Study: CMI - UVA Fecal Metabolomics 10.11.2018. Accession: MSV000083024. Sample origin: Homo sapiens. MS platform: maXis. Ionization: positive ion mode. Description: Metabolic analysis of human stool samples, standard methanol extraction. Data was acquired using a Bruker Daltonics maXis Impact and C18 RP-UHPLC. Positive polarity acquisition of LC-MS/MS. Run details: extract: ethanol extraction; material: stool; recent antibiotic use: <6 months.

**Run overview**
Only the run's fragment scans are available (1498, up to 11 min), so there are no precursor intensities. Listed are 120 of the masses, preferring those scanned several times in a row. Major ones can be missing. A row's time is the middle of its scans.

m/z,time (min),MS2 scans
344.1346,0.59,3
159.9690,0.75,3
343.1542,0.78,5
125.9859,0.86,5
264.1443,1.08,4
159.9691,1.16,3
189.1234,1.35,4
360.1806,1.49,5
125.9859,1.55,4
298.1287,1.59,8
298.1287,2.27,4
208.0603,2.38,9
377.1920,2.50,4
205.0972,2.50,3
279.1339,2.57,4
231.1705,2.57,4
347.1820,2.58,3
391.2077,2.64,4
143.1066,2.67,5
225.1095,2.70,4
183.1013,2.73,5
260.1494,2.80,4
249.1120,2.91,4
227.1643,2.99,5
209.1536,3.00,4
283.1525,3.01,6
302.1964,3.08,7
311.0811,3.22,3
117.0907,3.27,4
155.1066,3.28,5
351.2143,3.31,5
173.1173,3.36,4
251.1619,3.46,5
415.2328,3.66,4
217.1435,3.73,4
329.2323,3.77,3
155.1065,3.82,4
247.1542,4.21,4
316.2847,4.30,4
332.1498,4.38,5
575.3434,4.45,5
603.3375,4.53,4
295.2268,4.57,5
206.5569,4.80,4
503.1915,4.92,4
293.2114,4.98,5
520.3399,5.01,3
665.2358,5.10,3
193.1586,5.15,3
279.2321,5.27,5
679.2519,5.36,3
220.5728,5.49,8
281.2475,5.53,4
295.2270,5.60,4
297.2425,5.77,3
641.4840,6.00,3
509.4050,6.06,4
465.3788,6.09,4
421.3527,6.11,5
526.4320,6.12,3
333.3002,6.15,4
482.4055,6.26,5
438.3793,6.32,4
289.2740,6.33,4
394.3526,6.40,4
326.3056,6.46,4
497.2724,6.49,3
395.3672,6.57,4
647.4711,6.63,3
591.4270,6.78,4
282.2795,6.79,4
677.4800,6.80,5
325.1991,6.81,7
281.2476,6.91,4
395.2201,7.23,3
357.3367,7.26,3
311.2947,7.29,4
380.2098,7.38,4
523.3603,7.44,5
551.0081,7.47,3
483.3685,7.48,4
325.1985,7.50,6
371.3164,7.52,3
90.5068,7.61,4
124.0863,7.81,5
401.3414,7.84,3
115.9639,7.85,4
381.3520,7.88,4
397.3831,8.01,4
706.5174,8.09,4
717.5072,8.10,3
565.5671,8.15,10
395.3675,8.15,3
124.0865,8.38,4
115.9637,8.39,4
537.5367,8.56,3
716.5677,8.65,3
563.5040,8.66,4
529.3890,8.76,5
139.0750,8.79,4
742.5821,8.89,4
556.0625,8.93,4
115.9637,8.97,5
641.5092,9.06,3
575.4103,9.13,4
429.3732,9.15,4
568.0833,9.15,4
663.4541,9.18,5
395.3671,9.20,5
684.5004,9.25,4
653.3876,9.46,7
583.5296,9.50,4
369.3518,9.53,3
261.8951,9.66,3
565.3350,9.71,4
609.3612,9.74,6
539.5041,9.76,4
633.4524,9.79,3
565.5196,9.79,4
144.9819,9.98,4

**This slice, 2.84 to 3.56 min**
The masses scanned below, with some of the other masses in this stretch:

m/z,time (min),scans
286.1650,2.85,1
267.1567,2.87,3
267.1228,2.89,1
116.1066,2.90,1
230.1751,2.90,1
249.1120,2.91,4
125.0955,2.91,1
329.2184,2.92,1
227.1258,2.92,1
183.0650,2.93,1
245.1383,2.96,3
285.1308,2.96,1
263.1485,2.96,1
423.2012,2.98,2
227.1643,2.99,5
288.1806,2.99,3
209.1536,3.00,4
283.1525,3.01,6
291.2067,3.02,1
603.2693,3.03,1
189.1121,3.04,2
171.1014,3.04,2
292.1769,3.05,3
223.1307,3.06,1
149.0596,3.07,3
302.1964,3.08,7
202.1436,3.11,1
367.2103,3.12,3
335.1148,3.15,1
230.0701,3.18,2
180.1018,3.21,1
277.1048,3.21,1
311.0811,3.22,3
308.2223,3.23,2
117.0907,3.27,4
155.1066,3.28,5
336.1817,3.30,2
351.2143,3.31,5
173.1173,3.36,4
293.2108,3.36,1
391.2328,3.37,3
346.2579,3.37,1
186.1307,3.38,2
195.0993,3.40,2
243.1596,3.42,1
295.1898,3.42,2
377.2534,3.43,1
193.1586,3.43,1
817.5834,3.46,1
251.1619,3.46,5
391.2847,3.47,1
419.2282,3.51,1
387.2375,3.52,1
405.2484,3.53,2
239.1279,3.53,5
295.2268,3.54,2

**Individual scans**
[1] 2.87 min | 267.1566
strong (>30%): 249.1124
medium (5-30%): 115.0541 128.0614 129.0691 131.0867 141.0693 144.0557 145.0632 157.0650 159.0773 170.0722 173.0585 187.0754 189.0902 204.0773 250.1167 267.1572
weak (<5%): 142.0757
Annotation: Small ions: 144.0557 C8H6N3+.

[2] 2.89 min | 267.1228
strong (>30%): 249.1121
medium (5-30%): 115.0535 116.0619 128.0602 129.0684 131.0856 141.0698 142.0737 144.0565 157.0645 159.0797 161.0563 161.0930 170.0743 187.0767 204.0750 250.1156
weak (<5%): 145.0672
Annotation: Neutral losses: H2O to 249.1121. C14H19O5+; most likely C14H18O5 as [M+H]+. No structure assigned. This scan alone may not settle the call. Confidence 0.91.

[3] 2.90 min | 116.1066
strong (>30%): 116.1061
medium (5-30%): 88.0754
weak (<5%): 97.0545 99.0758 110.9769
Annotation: Neutral losses: C2H4 to 88.0754. Ion formula probably C6H14NO+. Confidence 0.77.

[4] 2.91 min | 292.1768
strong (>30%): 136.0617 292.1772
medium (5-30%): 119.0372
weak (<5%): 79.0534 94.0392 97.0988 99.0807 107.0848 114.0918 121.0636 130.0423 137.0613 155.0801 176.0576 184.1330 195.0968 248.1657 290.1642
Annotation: Small ions: 136.0617 C5H6N5+. Commonly read as 136.0617 (protonated adenine), though other structures fit. Tentative formulas, best first: C14H22N5O2+, score 0.19.

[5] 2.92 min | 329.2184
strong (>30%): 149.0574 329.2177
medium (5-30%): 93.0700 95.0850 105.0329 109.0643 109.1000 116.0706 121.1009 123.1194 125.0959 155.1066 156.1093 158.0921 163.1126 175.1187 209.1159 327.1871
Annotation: C15H29N4O4+; most likely C15H28N4O4 as [M+H]+. No structure assigned. Confidence 0.91. Class: Carboxylic acids and derivatives. This scan alone may not settle the call.

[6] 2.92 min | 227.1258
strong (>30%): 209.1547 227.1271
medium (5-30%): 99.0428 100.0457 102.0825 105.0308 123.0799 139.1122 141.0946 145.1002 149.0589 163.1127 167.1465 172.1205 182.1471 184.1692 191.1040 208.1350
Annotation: Neutral losses: 2 H2O to 191.1040. Small ions: 123.0799 C8H11O+.

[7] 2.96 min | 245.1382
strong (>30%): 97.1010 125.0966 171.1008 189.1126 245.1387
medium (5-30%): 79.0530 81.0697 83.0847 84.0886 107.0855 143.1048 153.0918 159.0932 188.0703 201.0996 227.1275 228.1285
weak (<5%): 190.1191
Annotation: Composition C12H21O5+; not identified further. Confidence 0.99.

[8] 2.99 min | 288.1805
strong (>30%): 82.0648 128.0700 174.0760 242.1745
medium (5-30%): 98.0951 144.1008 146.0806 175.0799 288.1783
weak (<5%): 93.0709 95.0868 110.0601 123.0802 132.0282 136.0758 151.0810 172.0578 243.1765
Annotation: Fragment formulas: 242.1745 C13H24NO3+, 174.0760 C7H12NO4+, 146.0806 C6H12NO3+, 144.1008 C7H14NO2+, 128.0700 C6H10NO2+, 82.0648 C5H8N+. C14H26NO5+; most likely C14H25NO5 as [M+H]+. No structure assigned. Confidence 0.97.

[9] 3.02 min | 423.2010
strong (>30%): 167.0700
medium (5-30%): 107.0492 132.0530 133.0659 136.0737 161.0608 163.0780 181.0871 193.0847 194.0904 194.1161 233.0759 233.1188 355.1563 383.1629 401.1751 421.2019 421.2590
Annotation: C22H31O8+; most likely C22H30O8 as [M+H]+. No structure assigned. Confidence 0.80.
Structure candidates for C22H30O8 [M+H]+, most likely first: 5,5'-Dimethoxysecoisolariciresinol, COc1cc(CC(CO)C(CO)Cc2cc(OC)c(O)c(OC)c2)cc(OC)c1O, p=32%; COc1ccc(C(O)C(CO)C(CO)C(O)c2ccc(OC)c(OC)c2)cc1OC, p=5%; none of these, p=63%

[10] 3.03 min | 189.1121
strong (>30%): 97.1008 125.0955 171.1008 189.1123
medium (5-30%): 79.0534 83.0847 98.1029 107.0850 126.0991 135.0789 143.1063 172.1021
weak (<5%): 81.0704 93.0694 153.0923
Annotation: Neutral formula C9H16O4 ([M+H]+); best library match Azelaic acid, SMILES O=C(O)CCCCCCCC(=O)O. Shorthand FA 9:1;O2. No standard was run, so an isomer is possible. Class: Fatty Acyls.

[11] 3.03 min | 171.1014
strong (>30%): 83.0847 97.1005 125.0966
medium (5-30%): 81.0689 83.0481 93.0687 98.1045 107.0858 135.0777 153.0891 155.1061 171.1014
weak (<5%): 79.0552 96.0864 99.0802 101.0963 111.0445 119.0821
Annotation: Comes out with scan 10, and the two masses fit one molecule, C9H16O4, as [M+H]+ there and [M+H-H2O]+ here. So this ion is probably C9H15O3+.

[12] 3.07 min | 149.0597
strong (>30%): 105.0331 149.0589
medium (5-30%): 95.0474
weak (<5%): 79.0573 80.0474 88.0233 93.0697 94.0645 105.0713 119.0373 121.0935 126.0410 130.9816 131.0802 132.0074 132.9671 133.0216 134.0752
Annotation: C9H9O2+; most likely C9H8O2 as [M+H]+. No structure assigned. Confidence 0.88.
Structure candidates for C9H8O2 [M+H]+, most likely first: Cinnamic acid, O=C(O)C=Cc1ccccc1, p=13%; Vinyl benzoate, C=COC(=O)c1ccccc1, p=13%; none of these, p=74%

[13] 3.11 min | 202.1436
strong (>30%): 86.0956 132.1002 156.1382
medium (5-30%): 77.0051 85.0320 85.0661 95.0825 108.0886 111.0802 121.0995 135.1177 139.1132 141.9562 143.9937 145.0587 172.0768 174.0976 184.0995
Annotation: Neutral losses: CH2O2 to 156.1382. C10H20NO3+; most likely C10H19NO3 as [M+H]+. No structure assigned. Confidence 0.79.
Structure candidates for C10H19NO3 [M+H]+, most likely first: N-butyryl-isoleucine, CCCC(=O)NC(C(=O)O)C(C)CC, p=15%; 3-methyl-2-(2-methylpropanoylamino)pentanoic acid, CCC(C)C(NC(=O)C(C)C)C(=O)O, p=7%; none of these, p=78%

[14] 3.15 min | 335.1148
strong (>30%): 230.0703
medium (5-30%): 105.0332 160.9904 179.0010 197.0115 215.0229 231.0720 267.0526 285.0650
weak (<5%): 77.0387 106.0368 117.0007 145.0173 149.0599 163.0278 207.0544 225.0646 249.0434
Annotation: Reads as metal adduct ion. Confidence 0.66.

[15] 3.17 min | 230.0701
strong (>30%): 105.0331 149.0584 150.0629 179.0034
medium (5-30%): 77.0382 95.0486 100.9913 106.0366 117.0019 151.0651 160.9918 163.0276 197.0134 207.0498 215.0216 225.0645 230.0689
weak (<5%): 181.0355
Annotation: Small ions: 95.0486 C6H7O+, 77.0382 C6H5+.

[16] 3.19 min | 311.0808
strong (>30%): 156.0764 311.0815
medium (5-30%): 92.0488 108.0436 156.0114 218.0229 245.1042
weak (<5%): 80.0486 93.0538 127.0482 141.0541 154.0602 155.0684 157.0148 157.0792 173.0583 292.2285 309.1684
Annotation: Peaks explained: 156.0764 C6H10N3O2+, 156.0114 C6H6NO2S+. Level 2: Sulfadimethoxine | C12H14N4O4S | [M+H]+ | O=S(=O)(Nc1cc(OC)nc(OC)n1)c1ccc(N)cc1 Alternative with the same formula: Sulfadoxine (COc1ncnc(NS(=O)(=O)c2ccc(N)cc2)c1OC).

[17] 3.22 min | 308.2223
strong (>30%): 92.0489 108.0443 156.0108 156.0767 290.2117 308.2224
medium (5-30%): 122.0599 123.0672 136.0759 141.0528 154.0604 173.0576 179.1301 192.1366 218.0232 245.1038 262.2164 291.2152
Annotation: C18H30NO3+; most likely C18H29NO3 as [M+H]+. No structure assigned. Confidence 0.93.

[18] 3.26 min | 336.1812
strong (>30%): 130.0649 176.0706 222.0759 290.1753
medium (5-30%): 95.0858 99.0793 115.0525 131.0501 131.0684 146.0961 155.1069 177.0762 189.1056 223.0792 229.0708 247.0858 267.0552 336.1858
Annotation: C18H26NO5+; most likely C18H25NO5 as [M+H]+. No structure assigned. Confidence 0.92. Class: Carboxylic acids and derivatives.
Structure candidates for C18H25NO5 [M+H]+, most likely first: CCCCCC(=O)CC(NC(Cc1ccccc1)C(=O)O)C(=O)O (in silico), p=17%; none of these, p=83%

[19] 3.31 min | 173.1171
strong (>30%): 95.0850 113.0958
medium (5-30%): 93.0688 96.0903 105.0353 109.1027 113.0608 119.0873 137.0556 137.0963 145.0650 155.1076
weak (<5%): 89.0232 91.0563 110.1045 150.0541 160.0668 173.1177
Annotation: Neutral losses: 2 H2O to 137.0963, C2H4O2 to 113.0958. C9H17O3+; most likely C9H16O3 as [M+H]+. No structure assigned. This scan alone may not settle the call. Confidence 0.76.

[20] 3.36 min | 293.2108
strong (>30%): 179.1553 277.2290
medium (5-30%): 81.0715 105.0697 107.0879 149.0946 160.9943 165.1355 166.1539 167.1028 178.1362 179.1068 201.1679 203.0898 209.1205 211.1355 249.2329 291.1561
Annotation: Small ions: 105.0697 C8H9+.

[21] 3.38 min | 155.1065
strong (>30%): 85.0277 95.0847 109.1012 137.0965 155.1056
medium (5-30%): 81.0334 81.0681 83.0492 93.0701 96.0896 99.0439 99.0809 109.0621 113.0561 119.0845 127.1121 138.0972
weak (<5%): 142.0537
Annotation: Elutes with scan 19, and the two masses fit one molecule, C9H16O3, as [M+H]+ there and [M+H-H2O]+ here. That would make the ion C9H15O2+.
Structure candidates for C9H14O2 [M+H]+, most likely first: 5-pent-1-enyloxolan-2-one, CCCC=CC1CCC(=O)O1, p=14%; 5-(3-methylbut-1-enyl)oxolan-2-one, CC(C)C=CC1CCC(=O)O1, p=4%; none of these, p=82%

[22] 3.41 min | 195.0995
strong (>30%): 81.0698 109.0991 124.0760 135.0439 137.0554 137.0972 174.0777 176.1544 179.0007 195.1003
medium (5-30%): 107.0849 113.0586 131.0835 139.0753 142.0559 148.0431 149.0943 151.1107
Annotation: Appears at about the same time as scan 19, and together they fit one molecule, C9H16O3, as [M+H]+ there and [M+Na]+ here. Going by this scan only: Neutral losses: CH2O2 to 149.0943, CH2O2 + H2O to 131.0835, C3H2O3 to 109.0991. Small ions: 139.0753 C8H11O2+, 107.0849 C8H11+, 81.0698 C6H9+.

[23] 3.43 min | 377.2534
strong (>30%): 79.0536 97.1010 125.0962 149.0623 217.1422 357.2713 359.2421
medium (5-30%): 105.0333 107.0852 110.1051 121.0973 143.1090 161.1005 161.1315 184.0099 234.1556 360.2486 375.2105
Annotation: Neutral losses: H2O to 359.2421. Assigned ions: 359.2421 C19H35O6+, 97.1010 C7H13+. Ion formula probably C19H37O7+.

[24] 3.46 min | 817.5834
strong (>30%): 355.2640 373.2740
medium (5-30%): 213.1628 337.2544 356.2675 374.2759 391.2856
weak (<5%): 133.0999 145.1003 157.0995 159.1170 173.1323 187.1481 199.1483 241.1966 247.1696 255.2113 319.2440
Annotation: Assigned product ions: 373.2740 C24H37O3+, 213.1628 C16H21+. Composition C48H81O10+; not identified further.

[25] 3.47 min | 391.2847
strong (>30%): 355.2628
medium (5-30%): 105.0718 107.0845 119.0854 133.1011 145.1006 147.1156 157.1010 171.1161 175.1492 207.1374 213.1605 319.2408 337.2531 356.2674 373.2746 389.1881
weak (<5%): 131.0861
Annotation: Neutral losses: 2 H2O to 355.2628, 3 H2O to 337.2531. [M+H-H2O]+ of C24H40O5; probably cholic acid, CC(CCC(=O)O)C1CCC2C3C(O)CC4CC(O)CCC4(C)C3CC(O)C12C or a near isomer. Confidence 0.73.
Structure candidates, most likely first: cholic acid, CC(CCC(=O)O)C1CCC2C3C(O)CC4CC(O)CCC4(C)C3CC(O)C12C as [M+H-H2O]+, p=35%; CC(CCC(=O)O)C1CCC2C3CCC4CC(O)CCC4(C)C34OC4CC12C as [M+H]+, p=4%; 3beta-Hydroxy-11-oxo-5beta-cholan-24-oic Acid, CC(CCC(=O)O)C1CCC2C3CCC4CC(O)CCC4(C)C3C(=O)CC12C as [M+H]+, p=4%; CC(CCC(=O)O)C1CCC2C3C(O)CC4CC(O)CCC4(C)C3C(O)CC12C as [M+H-H2O]+, p=4%; 3alpha,12alpha,15alpha-Trihydroxy-5beta-cholan-24-oic Acid, CC(CCC(=O)O)C1CC(O)C2C3CCC4CC(O)CCC4(C)C3CC(O)C12C as [M+H-H2O]+, p=4%; none of these, p=49%

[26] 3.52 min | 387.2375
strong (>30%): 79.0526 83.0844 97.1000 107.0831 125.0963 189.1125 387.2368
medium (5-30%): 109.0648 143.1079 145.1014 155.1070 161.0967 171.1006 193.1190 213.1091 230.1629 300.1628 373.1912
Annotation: Assigned ions: 189.1125 C9H17O4+, 171.1006 C9H15O3+, 155.1070 C9H15O2+, 125.0963 C8H13O+, 97.1000 C7H13+, 83.0844 C6H11+. Ion formula probably C20H35O7+.

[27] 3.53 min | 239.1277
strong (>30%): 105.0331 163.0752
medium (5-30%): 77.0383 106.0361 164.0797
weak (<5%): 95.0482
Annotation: Assigned ions: 163.0752 C10H11O2+, 105.0331 C7H5O+, 77.0383 C6H5+. C13H19O4+; most likely C13H18O4 as [M+H]+. No structure assigned. Confidence 1.00.

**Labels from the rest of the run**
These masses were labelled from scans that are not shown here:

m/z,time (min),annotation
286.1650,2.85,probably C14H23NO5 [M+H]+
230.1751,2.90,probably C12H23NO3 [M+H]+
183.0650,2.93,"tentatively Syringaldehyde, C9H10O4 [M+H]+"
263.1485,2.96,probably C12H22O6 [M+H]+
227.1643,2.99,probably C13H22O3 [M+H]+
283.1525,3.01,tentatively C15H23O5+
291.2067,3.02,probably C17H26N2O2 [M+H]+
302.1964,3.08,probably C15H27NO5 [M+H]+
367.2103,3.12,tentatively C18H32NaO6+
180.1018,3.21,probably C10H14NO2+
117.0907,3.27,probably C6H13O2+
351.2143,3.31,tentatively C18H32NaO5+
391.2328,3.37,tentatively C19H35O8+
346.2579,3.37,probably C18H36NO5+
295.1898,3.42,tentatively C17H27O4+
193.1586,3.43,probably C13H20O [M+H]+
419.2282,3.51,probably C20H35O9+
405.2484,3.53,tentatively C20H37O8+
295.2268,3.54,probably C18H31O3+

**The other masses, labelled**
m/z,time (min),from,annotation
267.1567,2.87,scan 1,unassigned
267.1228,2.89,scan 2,probably C14H18O5 [M+H]+
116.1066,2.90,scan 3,tentatively C6H14NO+
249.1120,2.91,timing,probably [M+H-H2O]+ of the molecule that gives 267.1228 (C14H18O5)
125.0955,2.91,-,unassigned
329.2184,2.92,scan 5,probably C15H28N4O4 [M+H]+
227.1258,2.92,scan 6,unassigned
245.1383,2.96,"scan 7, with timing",probably [M+H-H2O]+ of the molecule that gives 263.1485 (C12H22O6)
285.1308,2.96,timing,probably [M+Na]+ of the molecule that gives 263.1485 (C12H22O6)
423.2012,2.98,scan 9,probably C22H30O8 [M+H]+
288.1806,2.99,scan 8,probably C14H25NO5 [M+H]+
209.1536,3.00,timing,probably [M+H-H2O]+ of the molecule that gives 227.1643 (C13H22O3)
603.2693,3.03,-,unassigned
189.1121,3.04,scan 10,"putatively Azelaic acid, C9H16O4 [M+H]+"
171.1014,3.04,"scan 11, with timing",probably [M+H-H2O]+ of the molecule that gives 189.1121 (putatively Azelaic acid)
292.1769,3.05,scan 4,unassigned
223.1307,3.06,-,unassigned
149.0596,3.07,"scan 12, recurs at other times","probably C9H8O2 [M+H]+ (perhaps background, or a peak's tail)"
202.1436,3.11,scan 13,probably C10H19NO3 [M+H]+
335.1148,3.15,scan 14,probably a metal adduct ion
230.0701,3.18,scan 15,unassigned
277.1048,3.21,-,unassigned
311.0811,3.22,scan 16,"putatively Sulfadimethoxine or an isomer, C12H14N4O4S [M+H]+, often an added standard"
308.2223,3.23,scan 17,probably C18H29NO3 [M+H]+
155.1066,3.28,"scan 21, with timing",probably [M+H-H2O]+ of the molecule that gives 173.1173 (C9H16O3)
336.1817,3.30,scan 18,probably C18H25NO5 [M+H]+
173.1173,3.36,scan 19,probably C9H16O3 [M+H]+
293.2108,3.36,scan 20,unassigned
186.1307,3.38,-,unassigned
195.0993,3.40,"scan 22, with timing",probably [M+Na]+ of the molecule that gives 173.1173 (C9H16O3)
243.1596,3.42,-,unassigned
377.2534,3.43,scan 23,tentatively C19H37O7+
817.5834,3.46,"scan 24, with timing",probably [2M+H]+ of the molecule that gives 391.2847 (likely cholic acid or an isomer)
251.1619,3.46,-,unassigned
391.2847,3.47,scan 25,"likely cholic acid or an isomer, C24H40O5 [M+H-H2O]+"
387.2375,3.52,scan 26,tentatively C20H35O7+
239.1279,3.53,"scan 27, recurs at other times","probably C13H18O4 [M+H]+ (perhaps background, or a peak's tail)"

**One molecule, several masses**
- At 2.89 min, 2 masses probably come from one molecule, C14H18O5: 267.1228 [M+H]+ and 249.1120 [M+H-H2O]+.
- At 2.96 min, 3 masses probably come from one molecule, C12H22O6: 263.1485 [M+H]+, 285.1308 [M+Na]+ and 245.1383 [M+H-H2O]+.
- At 2.99 min, 2 masses probably come from one molecule, C13H22O3: 227.1643 [M+H]+ and 209.1536 [M+H-H2O]+.
- At 3.04 min, 2 masses probably come from one molecule, putatively Azelaic acid (C9H16O4): 189.1121 [M+H]+ and 171.1014 [M+H-H2O]+.
- At 3.36 min, 3 masses probably come from one molecule, C9H16O3: 173.1173 [M+H]+, 195.0993 [M+Na]+ and 155.1066 [M+H-H2O]+.
- At 3.47 min, 2 masses probably come from one molecule, likely cholic acid or an isomer (C24H40O5): 391.2847 [M+H-H2O]+ and 817.5834 [2M+H]+.